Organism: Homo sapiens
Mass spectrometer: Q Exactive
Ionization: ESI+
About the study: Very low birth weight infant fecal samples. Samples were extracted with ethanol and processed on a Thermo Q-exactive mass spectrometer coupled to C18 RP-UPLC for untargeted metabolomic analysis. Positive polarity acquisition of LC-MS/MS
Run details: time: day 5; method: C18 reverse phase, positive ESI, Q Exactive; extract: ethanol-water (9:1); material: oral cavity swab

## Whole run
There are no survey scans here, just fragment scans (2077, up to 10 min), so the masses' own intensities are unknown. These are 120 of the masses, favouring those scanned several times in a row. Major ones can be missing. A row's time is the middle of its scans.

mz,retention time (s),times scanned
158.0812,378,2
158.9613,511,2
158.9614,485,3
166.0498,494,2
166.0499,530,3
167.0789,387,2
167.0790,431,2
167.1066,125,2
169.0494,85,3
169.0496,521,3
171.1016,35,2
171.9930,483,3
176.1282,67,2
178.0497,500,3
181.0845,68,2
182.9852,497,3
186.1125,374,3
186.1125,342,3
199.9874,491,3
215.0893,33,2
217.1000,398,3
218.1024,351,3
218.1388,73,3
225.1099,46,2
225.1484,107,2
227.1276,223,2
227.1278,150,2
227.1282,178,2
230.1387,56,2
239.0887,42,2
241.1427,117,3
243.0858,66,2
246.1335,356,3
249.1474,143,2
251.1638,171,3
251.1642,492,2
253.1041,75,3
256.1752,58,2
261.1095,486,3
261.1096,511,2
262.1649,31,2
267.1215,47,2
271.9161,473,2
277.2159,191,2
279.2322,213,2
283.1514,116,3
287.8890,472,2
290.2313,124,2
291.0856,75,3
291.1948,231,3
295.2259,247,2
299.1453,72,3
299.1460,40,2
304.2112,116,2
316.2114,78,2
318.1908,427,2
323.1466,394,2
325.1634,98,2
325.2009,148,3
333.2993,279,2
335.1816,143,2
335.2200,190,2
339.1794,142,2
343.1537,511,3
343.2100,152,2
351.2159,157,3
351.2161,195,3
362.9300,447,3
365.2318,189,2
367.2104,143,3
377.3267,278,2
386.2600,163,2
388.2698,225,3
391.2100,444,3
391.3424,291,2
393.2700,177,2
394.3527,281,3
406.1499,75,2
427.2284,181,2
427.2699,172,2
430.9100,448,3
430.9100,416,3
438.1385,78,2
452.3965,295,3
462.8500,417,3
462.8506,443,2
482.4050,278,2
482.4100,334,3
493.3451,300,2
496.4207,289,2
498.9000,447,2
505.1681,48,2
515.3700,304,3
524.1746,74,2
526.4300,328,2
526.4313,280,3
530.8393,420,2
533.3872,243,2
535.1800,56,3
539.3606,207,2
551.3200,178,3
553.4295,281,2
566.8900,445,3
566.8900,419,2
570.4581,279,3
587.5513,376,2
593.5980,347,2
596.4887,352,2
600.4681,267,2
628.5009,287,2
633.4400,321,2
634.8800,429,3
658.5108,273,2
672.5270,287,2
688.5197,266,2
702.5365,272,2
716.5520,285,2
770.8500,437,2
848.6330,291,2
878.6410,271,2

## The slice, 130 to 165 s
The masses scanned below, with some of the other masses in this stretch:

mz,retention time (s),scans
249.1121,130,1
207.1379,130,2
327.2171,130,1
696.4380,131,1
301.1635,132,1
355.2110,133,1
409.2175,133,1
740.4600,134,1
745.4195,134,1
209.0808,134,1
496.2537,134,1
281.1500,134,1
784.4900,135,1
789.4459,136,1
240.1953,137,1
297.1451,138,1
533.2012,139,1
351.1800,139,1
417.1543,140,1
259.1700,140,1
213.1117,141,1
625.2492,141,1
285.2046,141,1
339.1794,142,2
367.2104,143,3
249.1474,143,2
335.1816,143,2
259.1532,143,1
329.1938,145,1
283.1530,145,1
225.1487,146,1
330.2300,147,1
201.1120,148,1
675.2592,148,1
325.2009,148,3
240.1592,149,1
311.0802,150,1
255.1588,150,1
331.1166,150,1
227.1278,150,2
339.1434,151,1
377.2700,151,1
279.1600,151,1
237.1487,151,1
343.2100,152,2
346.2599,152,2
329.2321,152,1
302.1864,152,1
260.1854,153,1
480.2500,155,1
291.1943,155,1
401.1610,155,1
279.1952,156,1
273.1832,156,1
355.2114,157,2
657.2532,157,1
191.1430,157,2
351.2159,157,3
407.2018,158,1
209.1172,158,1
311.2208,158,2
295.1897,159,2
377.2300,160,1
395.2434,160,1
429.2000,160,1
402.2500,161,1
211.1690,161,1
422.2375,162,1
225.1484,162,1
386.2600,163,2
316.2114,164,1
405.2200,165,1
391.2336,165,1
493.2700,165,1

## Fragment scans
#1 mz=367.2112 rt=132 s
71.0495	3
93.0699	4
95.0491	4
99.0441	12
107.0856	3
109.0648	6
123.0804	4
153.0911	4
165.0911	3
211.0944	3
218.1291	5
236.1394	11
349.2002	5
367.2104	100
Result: Best ion formula, uncertain: C18H32NaO6+. Confidence 0.59.
Peak assignments: 71.0495 C4H7O+ | 93.0699 C7H9+ | 95.0491 C6H7O+ | 99.0441 C5H7O2+ | 107.0856 C8H11+ | 109.0648 C7H9O+ | 153.0911 C9H13O2+ | 165.0911 C10H13O2+ | 211.0944 C9H16NaO4+ | 349.2002 C18H30NaO5+ loss of H2O | 367.2104 C18H32NaO6+ (precursor)

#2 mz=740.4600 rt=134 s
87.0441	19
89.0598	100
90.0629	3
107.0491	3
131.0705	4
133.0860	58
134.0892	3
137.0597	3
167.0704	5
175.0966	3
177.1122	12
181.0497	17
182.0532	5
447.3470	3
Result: Likely HO-PEG16-OH, OCCOCCOCCOCCOCCOCCOCCOCCOCCOCCOCCOCCOCCOCCOCCOCCO (C32H66O17, [M+NH4]+). Confidence 0.82.
Peak assignments: 87.0441 C4H7O2+ | 89.0598 C4H9O2+ (*CCOCCO) | 131.0705 C6H11O3+ | 167.0704 C9H11O3+ | 177.1122 C8H17O4+ (*CCOCCOCCOCCO) | 181.0497 C9H9O4+
Chance of each structure for C32H66O17 [M+NH4]+: HO-PEG16-OH, OCCOCCOCCOCCOCCOCCOCCOCCOCCOCCOCCOCCOCCOCCOCCOCCO 82% | not listed 18%

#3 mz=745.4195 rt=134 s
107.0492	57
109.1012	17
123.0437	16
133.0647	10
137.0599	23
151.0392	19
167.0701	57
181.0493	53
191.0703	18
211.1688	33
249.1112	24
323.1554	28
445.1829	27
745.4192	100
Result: [M+Na]+ of C32H66O17; a weak lead is HO-PEG16-OH, OCCOCCOCCOCCOCCOCCOCCOCCOCCOCCOCCOCCOCCOCCOCCOCCO or something close to it. This scan alone may not settle the call. Confidence 0.67.
Peak assignments: 107.0492 C7H7O+ | 109.1012 C8H13+ | 123.0437 C7H7O2+ | 133.0647 C9H9O+ | 137.0599 C8H9O2+ | 151.0392 C8H7O3+ | 167.0701 C9H11O3+ | 181.0493 C9H9O4+ | 191.0703 C11H11O3+ | 211.1688 C13H23O2+ | 249.1112 C14H17O4+ | 745.4192 C32H66NaO17+ (precursor)
Chance of each structure for C32H66O17 [M+Na]+: HO-PEG16-OH, OCCOCCOCCOCCOCCOCCOCCOCCOCCOCCOCCOCCOCCOCCOCCOCCO 30% | not listed 70%

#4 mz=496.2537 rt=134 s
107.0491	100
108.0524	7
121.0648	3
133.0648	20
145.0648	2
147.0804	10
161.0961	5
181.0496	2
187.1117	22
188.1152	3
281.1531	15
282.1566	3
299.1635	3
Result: [M+NH4]+ of C25H34O9; a weak lead is OCC1OC(OC(CCc2ccc(O)cc2)CC(O)CCc2ccc(O)cc2)C(O)C(O)C1O or something close to it. Confidence 0.52.
Peak assignments: 107.0491 C7H7O+ | 133.0648 C9H9O+ | 147.0804 C10H11O+ | 161.0961 C11H13O+ | 187.1117 C13H15O+

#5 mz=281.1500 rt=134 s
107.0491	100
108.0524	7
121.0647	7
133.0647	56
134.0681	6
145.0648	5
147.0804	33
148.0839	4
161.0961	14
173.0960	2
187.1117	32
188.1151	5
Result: Formula candidates: C14H21N2O4+, score 0.44.

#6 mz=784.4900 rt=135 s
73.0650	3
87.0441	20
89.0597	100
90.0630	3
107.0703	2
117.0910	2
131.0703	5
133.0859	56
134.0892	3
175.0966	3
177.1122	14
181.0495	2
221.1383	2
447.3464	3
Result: Likely HO-PEG17-OH, OCCOCCOCCOCCOCCOCCOCCOCCOCCOCCOCCOCCOCCOCCOCCOCCOCCO (C34H70O18, [M+NH4]+). Confidence 0.87.
Peak assignments: 87.0441 C4H7O2+ | 89.0597 C4H9O2+ (*CCOCCO) | 131.0703 C6H11O3+ | 177.1122 C8H17O4+ (*CCOCCOCCOCCO)
Chance of each structure for C34H70O18 [M+NH4]+: HO-PEG17-OH, OCCOCCOCCOCCOCCOCCOCCOCCOCCOCCOCCOCCOCCOCCOCCOCCOCCO 87% | not listed 13%

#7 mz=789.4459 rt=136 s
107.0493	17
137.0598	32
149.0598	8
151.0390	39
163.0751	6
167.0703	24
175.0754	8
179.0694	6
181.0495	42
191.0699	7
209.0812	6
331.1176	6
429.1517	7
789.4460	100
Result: Comes out with scan 6, and together they fit one molecule, C34H70O18, as [M+NH4]+ there and [M+Na]+ here. Likely HO-PEG17-OH, OCCOCCOCCOCCOCCOCCOCCOCCOCCOCCOCCOCCOCCOCCOCCOCCOCCO (C34H70O18, [M+Na]+). Confidence 0.81. Likely class: Organooxygen compounds. This ion alone may not settle the call.
Peak assignments: 107.0493 C7H7O+ | 137.0598 C8H9O2+ | 149.0598 C9H9O2+ | 151.0390 C8H7O3+ | 163.0751 C10H11O2+ | 167.0703 C9H11O3+ | 175.0754 C11H11O2+ | 179.0694 C10H11O3+ | 181.0495 C9H9O4+ | 191.0699 C11H11O3+ | 209.0812 C11H13O4+ | 331.1176 C18H19O6+ | 789.4460 C34H70NaO18+ (precursor)

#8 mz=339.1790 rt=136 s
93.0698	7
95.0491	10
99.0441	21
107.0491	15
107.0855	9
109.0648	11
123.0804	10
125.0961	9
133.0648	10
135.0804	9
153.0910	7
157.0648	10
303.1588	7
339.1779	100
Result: Best ion formula, uncertain: C16H28NaO6+. This scan alone may not settle the call. Confidence 0.65.
Peak assignments: 93.0698 C7H9+ | 95.0491 C6H7O+ | 99.0441 C5H7O2+ | 107.0491 C7H7O+ | 107.0855 C8H11+ | 109.0648 C7H9O+ | 133.0648 C9H9O+ | 153.0910 C9H13O2+ | 157.0648 C11H9O+ | 339.1779 C16H28NaO6+ (precursor)

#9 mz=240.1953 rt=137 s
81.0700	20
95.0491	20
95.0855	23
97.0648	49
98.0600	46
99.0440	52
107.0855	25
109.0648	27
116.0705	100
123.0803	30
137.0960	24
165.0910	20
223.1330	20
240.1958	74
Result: Best ion formula, uncertain: C14H26NO2+. Confidence 0.65.
Peak assignments: 81.0700 C6H9+ | 95.0491 C6H7O+ | 95.0855 C7H11+ | 97.0648 C6H9O+ | 98.0600 C5H8NO+ | 99.0440 C5H7O2+ | 107.0855 C8H11+ | 109.0648 C7H9O+ | 116.0705 C5H10NO2+ | 137.0960 C9H13O+ | 240.1958 C14H26NO2+ (precursor)

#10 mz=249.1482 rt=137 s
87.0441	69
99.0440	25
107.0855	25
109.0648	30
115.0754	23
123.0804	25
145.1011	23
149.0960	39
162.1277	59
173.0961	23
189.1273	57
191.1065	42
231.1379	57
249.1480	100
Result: Ion C15H21O3+, likely [M+H]+ of C15H20O3; structure open. Confidence 0.84.
Peak assignments: 87.0441 C4H7O2+ | 99.0440 C5H7O2+ | 107.0855 C8H11+ | 109.0648 C7H9O+ | 115.0754 C6H11O2+ | 145.1011 C11H13+ | 173.0961 C12H13O+ loss of C3H8O2 | 189.1273 C13H17O+ loss of C2H4O2 | 191.1065 C12H15O2+ loss of C3H6O | 231.1379 C15H19O2+ loss of H2O | 249.1480 C15H21O3+ (precursor)

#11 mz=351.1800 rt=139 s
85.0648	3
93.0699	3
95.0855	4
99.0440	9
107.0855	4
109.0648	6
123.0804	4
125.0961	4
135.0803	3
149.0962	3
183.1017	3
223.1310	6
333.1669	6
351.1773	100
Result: Ion C17H28NaO6+, likely [M+Na]+ of C17H28O6; structure open. Confidence 0.79.
Peak assignments: 85.0648 C5H9O+ | 93.0699 C7H9+ | 95.0855 C7H11+ | 99.0440 C5H7O2+ | 107.0855 C8H11+ | 109.0648 C7H9O+ | 183.1017 C10H15O3+ | 223.1310 C11H20NaO3+ | 333.1669 C17H26NaO5+ loss of H2O | 351.1773 C17H28NaO6+ (precursor)

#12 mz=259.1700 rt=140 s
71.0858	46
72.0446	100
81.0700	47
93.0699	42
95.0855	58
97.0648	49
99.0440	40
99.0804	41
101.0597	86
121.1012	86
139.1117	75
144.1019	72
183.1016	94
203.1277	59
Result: Best ion formula, uncertain: C17H23O2+. This scan alone may not settle the call. Confidence 0.55.
Peak assignments: 71.0858 C5H11+ | 81.0700 C6H9+ | 93.0699 C7H9+ | 95.0855 C7H11+ | 97.0648 C6H9O+ | 99.0440 C5H7O2+ | 99.0804 C6H11O+ | 101.0597 C5H9O2+ | 139.1117 C9H15O+
Chance of each structure for C17H22O2 [M+H]+: Cicutoxin, CCCC(O)C=CC=CC=CC#CC#CCCCO 11% | not listed 89%

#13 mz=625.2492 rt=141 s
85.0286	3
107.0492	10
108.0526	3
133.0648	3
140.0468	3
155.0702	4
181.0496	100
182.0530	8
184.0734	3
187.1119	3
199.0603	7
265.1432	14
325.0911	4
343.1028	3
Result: [M+H]+ of C30H40O14; a weak lead is COc1cc(C(=O)OCC2OC(OC3CC4(C)COC(C)(C3)C4(O)C=CC(C)=CC(=O)O)C(O)C(O)C2O)cc(OC)c1O or something close to it. Confidence 0.62.
Peak assignments: 107.0492 C7H7O+ | 155.0702 C8H11O3+ | 181.0496 C9H9O4+ | 199.0603 C9H11O5+ | 265.1432 C15H21O4+

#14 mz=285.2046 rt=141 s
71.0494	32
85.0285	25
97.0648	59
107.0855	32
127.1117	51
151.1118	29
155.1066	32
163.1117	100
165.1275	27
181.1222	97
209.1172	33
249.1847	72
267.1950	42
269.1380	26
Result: The ion is C16H29O4+. Confidence 0.93.
Peak assignments: 71.0494 C4H7O+ | 85.0285 C4H5O2+ | 97.0648 C6H9O+ | 107.0855 C8H11+ | 127.1117 C8H15O+ | 151.1118 C10H15O+ | 155.1066 C9H15O2+ | 165.1275 C11H17O+ | 181.1222 C11H17O2+ | 249.1847 C16H25O2+ loss of 2 H2O | 267.1950 C16H27O3+ loss of H2O

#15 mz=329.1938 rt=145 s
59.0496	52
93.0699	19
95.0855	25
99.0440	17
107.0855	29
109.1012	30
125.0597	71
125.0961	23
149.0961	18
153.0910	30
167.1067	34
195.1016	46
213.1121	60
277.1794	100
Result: Ion C17H29O6+, likely [M+H]+ of C17H28O6; structure open. This ion alone may not settle the call. Confidence 0.75.
Peak assignments: 59.0496 C3H7O+ | 93.0699 C7H9+ | 95.0855 C7H11+ | 99.0440 C5H7O2+ | 107.0855 C8H11+ | 109.1012 C8H13+ | 125.0597 C7H9O2+ | 153.0910 C9H13O2+ | 167.1067 C10H15O2+ | 195.1016 C11H15O3+ | 213.1121 C11H17O4+

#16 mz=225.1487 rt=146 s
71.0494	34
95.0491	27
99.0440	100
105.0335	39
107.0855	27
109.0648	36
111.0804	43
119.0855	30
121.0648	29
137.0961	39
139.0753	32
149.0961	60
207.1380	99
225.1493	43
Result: Ion C13H21O3+, likely [M+H]+ of C13H20O3; structure open. Confidence 0.88.
Peak assignments: 71.0494 C4H7O+ | 95.0491 C6H7O+ | 99.0440 C5H7O2+ | 105.0335 C7H5O+ | 107.0855 C8H11+ | 109.0648 C7H9O+ | 111.0804 C7H11O+ | 119.0855 C9H11+ | 121.0648 C8H9O+ | 137.0961 C9H13O+ loss of C4H8O2 | 139.0753 C8H11O2+ loss of C5H10O | 207.1380 C13H19O2+ loss of H2O | 225.1493 C13H21O3+ (precursor)

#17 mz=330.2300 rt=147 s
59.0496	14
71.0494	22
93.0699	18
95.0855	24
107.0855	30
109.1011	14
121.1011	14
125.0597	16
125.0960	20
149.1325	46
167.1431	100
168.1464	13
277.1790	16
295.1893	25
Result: Small ions: 149.1325 C11H17+, 125.0597 C7H9O2+, 109.1011 C8H13+, 107.0855 C8H11+, 95.0855 C7H11+, 93.0699 C7H9+, 71.0494 C4H7O+, 59.0496 C3H7O+.

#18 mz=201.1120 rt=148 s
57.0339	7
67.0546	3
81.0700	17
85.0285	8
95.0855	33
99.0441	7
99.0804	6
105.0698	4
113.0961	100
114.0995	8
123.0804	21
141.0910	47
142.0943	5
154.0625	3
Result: Ion C10H17O4+, likely [M+H]+ of C10H16O4; structure open. Confidence 0.87.
Peak assignments: 57.0339 C3H5O+ | 81.0700 C6H9+ | 85.0285 C4H5O2+ | 95.0855 C7H11+ | 99.0441 C5H7O2+ | 99.0804 C6H11O+ | 113.0961 C7H13O+ loss of C3H4O3 | 141.0910 C8H13O2+ loss of C2H4O2

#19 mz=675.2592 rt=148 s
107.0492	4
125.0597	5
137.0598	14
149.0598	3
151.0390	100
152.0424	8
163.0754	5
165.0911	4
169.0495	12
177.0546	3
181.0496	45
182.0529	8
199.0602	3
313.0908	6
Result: [M+H]+ of C34H42O14; a weak lead is COc1cc(CC(CO)C(CO)Cc2ccc(OC3OC(COC(=O)c4ccc(O)c(OC)c4)C(O)C(O)C3O)c(OC)c2)ccc1O or something close to it. Confidence 0.52.
Peak assignments: 125.0597 C7H9O2+ | 137.0598 C8H9O2+ | 151.0390 C8H7O3+ | 163.0754 C10H11O2+ | 165.0911 C10H13O2+ | 169.0495 C8H9O4+ | 181.0496 C9H9O4+ | 313.0908 C14H17O8+
Chance of each structure for C34H42O14 [M+H]+: COc1cc(CC(CO)C(CO)Cc2ccc(OC3OC(COC(=O)c4ccc(O)c(OC)c4)C(O)C(O)C3O)c(OC)c2)ccc1O 41% | not listed 59%

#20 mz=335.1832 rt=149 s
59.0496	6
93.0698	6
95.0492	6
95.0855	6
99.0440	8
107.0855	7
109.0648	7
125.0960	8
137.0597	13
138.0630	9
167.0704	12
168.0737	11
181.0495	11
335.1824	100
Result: Ion C17H28NaO5+, likely [M+Na]+ of C17H28O5; structure open. This scan alone may not settle the call. Confidence 0.91.
Peak assignments: 59.0496 C3H7O+ | 93.0698 C7H9+ | 95.0492 C6H7O+ | 95.0855 C7H11+ | 99.0440 C5H7O2+ | 107.0855 C8H11+ | 109.0648 C7H9O+ | 137.0597 C8H9O2+ | 167.0704 C9H11O3+ | 181.0495 C9H9O4+ | 335.1824 C17H28NaO5+ (precursor)

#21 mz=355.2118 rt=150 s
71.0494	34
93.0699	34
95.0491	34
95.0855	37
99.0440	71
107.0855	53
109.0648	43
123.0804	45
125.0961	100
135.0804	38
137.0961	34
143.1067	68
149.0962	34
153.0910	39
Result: Best ion formula, uncertain: C19H31O6+. This scan alone may not settle the call. Confidence 0.77.
Peak assignments: 71.0494 C4H7O+ | 93.0699 C7H9+ | 95.0491 C6H7O+ | 95.0855 C7H11+ | 99.0440 C5H7O2+ | 107.0855 C8H11+ | 109.0648 C7H9O+ | 137.0961 C9H13O+ | 143.1067 C8H15O2+ | 153.0910 C9H13O2+

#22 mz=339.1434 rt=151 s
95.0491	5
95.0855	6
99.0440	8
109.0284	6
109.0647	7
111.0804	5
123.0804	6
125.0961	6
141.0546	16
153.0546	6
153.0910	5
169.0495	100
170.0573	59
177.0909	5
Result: Ion C17H23O7+, likely [M+H]+ of C17H22O7; structure open. Confidence 0.81.
Peak assignments: 95.0491 C6H7O+ | 95.0855 C7H11+ | 99.0440 C5H7O2+ | 109.0284 C6H5O2+ | 109.0647 C7H9O+ | 111.0804 C7H11O+ | 141.0546 C7H9O3+ | 153.0546 C8H9O3+ | 153.0910 C9H13O2+ | 169.0495 C8H9O4+ | 170.0573 C8H10O4+• | 177.0909 C11H13O2+

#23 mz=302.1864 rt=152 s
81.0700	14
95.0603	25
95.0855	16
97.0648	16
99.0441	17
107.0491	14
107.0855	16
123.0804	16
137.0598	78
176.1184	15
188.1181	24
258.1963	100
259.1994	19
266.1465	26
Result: Formula candidates: C17H24N3O2+, score 0.40. Losses from the precursor: CO2 to 258.1963. Small ions: 107.0855 C8H11+, 107.0491 C7H7O+, 99.0441 C5H7O2+, 97.0648 C6H9O+, 95.0855 C7H11+, 95.0603 C5H7N2+, 81.0700 C6H9+.

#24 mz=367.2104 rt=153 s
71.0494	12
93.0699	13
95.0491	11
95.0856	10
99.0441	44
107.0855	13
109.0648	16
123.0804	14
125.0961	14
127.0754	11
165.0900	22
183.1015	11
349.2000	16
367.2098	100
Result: Ion C20H31O6+, likely [M+H]+ of C20H30O6; structure open. This scan alone may not settle the call. Confidence 0.80.
Peak assignments: 71.0494 C4H7O+ | 93.0699 C7H9+ | 95.0491 C6H7O+ | 95.0856 C7H11+ | 99.0441 C5H7O2+ | 107.0855 C8H11+ | 109.0648 C7H9O+ | 127.0754 C7H11O2+ | 183.1015 C10H15O3+ | 349.2000 C20H29O5+ loss of H2O | 367.2098 C20H31O6+ (precursor)

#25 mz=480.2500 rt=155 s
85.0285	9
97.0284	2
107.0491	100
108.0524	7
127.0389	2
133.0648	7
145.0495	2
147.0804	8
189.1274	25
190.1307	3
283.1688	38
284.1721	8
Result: Best ion formula, uncertain: C25H36NO8+. The selected precursor is its M+2 isotope peak. Confidence 0.56.

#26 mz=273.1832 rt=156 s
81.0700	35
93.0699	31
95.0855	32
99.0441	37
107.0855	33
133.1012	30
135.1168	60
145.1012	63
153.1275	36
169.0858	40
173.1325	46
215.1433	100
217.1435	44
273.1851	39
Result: Best ion formula, uncertain: C18H25O2+. This ion alone may not settle the call. Confidence 0.64.
Peak assignments: 81.0700 C6H9+ | 93.0699 C7H9+ | 95.0855 C7H11+ | 99.0441 C5H7O2+ | 107.0855 C8H11+ | 135.1168 C10H15+ | 145.1012 C11H13+ | 153.1275 C10H17O+ | 173.1325 C13H17+ | 215.1433 C15H19O+ loss of C3H6O | 273.1851 C18H25O2+ (precursor)

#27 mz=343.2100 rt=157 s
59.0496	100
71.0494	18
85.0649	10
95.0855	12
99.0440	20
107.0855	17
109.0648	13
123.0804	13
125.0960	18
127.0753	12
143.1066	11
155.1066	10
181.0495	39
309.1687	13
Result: Ion C18H31O6+, likely [M+H]+ of C18H30O6; structure open. Confidence 0.80.
Peak assignments: 59.0496 C3H7O+ | 71.0494 C4H7O+ | 85.0649 C5H9O+ | 95.0855 C7H11+ | 99.0440 C5H7O2+ | 107.0855 C8H11+ | 109.0648 C7H9O+ | 127.0753 C7H11O2+ | 143.1066 C8H15O2+ | 155.1066 C9H15O2+ | 181.0495 C9H9O4+ | 309.1687 C17H25O5+

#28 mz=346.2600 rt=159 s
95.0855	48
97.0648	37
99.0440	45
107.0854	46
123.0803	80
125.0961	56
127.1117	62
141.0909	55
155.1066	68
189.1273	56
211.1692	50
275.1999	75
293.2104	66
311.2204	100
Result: Ion C18H36NO5+, likely [M+NH4]+ of C18H32O5; structure open. Confidence 0.80.
Peak assignments: 95.0855 C7H11+ | 97.0648 C6H9O+ | 99.0440 C5H7O2+ | 107.0854 C8H11+ | 127.1117 C8H15O+ | 141.0909 C8H13O2+ | 155.1066 C9H15O2+ | 189.1273 C13H17O+ | 211.1692 C13H23O2+ | 275.1999 C18H27O2+ | 293.2104 C18H29O3+ loss of 2 H2O + NH3 | 311.2204 C18H31O4+ loss of H2O + NH3

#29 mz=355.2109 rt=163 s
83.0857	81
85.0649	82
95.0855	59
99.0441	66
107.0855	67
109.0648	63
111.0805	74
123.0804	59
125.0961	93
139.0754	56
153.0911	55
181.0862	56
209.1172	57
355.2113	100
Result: Best ion formula, uncertain: C19H31O6+. Confidence 0.81.
Peak assignments: 83.0857 C6H11+ | 85.0649 C5H9O+ | 95.0855 C7H11+ | 99.0441 C5H7O2+ | 107.0855 C8H11+ | 109.0648 C7H9O+ | 111.0805 C7H11O+ | 139.0754 C8H11O2+ | 153.0911 C9H13O2+ | 181.0862 C10H13O3+ | 209.1172 C12H17O3+ | 355.2113 C19H31O6+ (precursor)

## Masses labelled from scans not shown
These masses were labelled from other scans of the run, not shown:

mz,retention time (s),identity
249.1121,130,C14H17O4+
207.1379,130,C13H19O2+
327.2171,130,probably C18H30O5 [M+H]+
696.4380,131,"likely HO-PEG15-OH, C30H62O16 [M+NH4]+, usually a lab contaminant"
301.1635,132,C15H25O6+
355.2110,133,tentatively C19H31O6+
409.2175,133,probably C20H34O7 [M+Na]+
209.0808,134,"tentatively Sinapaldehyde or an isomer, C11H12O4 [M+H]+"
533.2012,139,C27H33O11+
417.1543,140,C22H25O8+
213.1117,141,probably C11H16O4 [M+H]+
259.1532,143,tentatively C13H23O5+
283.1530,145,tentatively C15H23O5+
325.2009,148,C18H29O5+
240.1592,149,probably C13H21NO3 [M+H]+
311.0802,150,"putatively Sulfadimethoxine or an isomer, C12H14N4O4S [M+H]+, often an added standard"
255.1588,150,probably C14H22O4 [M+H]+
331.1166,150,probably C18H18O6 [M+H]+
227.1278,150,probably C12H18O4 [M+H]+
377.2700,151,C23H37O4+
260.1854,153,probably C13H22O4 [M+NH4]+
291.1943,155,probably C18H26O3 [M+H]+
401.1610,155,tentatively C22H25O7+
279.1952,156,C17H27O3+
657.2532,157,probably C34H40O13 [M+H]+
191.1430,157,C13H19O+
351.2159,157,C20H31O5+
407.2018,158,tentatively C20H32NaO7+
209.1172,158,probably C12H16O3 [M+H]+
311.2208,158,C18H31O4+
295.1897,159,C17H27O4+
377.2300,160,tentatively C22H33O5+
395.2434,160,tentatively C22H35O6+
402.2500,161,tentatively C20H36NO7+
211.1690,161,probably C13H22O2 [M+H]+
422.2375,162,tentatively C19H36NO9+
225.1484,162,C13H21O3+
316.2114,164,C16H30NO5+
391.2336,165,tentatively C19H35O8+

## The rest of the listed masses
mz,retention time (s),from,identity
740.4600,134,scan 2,"likely HO-PEG16-OH, C32H66O17 [M+NH4]+, usually a lab contaminant"
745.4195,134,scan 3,"tentatively HO-PEG16-OH or an isomer, C32H66O17 [M+Na]+, usually a lab contaminant"
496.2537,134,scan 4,"tentatively OCC1OC(OC(CCc2ccc(O)cc2)CC(O)CCc2ccc(O)cc2)C(O)C(O)C1O or an isomer, C25H34O9 [M+NH4]+"
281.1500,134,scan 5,unassigned
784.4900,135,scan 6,"likely HO-PEG17-OH, C34H70O18 [M+NH4]+, usually a lab contaminant"
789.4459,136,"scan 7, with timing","probably [M+Na]+ of the molecule that gives 784.4900 (likely HO-PEG17-OH), usually a lab contaminant"
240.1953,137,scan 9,tentatively C14H26NO2+
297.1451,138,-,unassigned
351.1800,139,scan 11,probably C17H28O6 [M+Na]+
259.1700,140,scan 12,tentatively C17H23O2+
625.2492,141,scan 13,"tentatively COc1cc(C(=O)OCC2OC(OC3CC4(C)COC(C)(C3)C4(O)C=CC(C)=CC(=O)O)C(O)C(O)C2O)cc(OC)c1O or an isomer, C30H40O14 [M+H]+"
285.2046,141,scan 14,C16H29O4+
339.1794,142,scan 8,tentatively C16H28NaO6+
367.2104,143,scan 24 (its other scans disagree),probably C20H30O6 [M+H]+
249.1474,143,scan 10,probably C15H20O3 [M+H]+
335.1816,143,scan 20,probably C17H28O5 [M+Na]+
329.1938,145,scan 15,probably C17H28O6 [M+H]+
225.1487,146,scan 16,probably C13H20O3 [M+H]+
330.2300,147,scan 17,unassigned
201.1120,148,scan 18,probably C10H16O4 [M+H]+
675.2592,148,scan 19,"tentatively COc1cc(CC(CO)C(CO)Cc2ccc(OC3OC(COC(=O)c4ccc(O)c(OC)c4)C(O)C(O)C3O)c(OC)c2)ccc1O or an isomer, C34H42O14 [M+H]+"
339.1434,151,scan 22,probably C17H22O7 [M+H]+
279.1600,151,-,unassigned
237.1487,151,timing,probably [M+H-H2O]+ of the molecule that gives 255.1588 (C14H22O4)
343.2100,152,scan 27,probably C18H30O6 [M+H]+
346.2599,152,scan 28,probably C18H32O5 [M+NH4]+
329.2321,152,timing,probably [M+H]+ of the molecule that gives 346.2599 (C18H32O5)
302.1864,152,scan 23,unassigned
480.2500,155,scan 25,perhaps an isotope peak of C25H36NO8+
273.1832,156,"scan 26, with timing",probably [M+H-H2O]+ of the molecule that gives 291.1943 (C18H26O3)
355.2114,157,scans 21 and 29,tentatively C19H31O6+
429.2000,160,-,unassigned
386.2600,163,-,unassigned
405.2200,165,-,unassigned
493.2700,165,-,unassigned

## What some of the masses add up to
- At 135 s, 2 masses probably come from one molecule, likely HO-PEG17-OH (C34H70O18), usually a lab contaminant: 784.4900 [M+NH4]+ and 789.4459 [M+Na]+.
- At 150 s, 2 masses probably come from one molecule, C14H22O4: 255.1588 [M+H]+ and 237.1487 [M+H-H2O]+.
- At 152 s, 2 masses probably come from one molecule, C18H32O5: 346.2599 [M+NH4]+ and 329.2321 [M+H]+.
- At 155 s, 2 masses probably come from one molecule, C18H26O3: 291.1943 [M+H]+ and 273.1832 [M+H-H2O]+.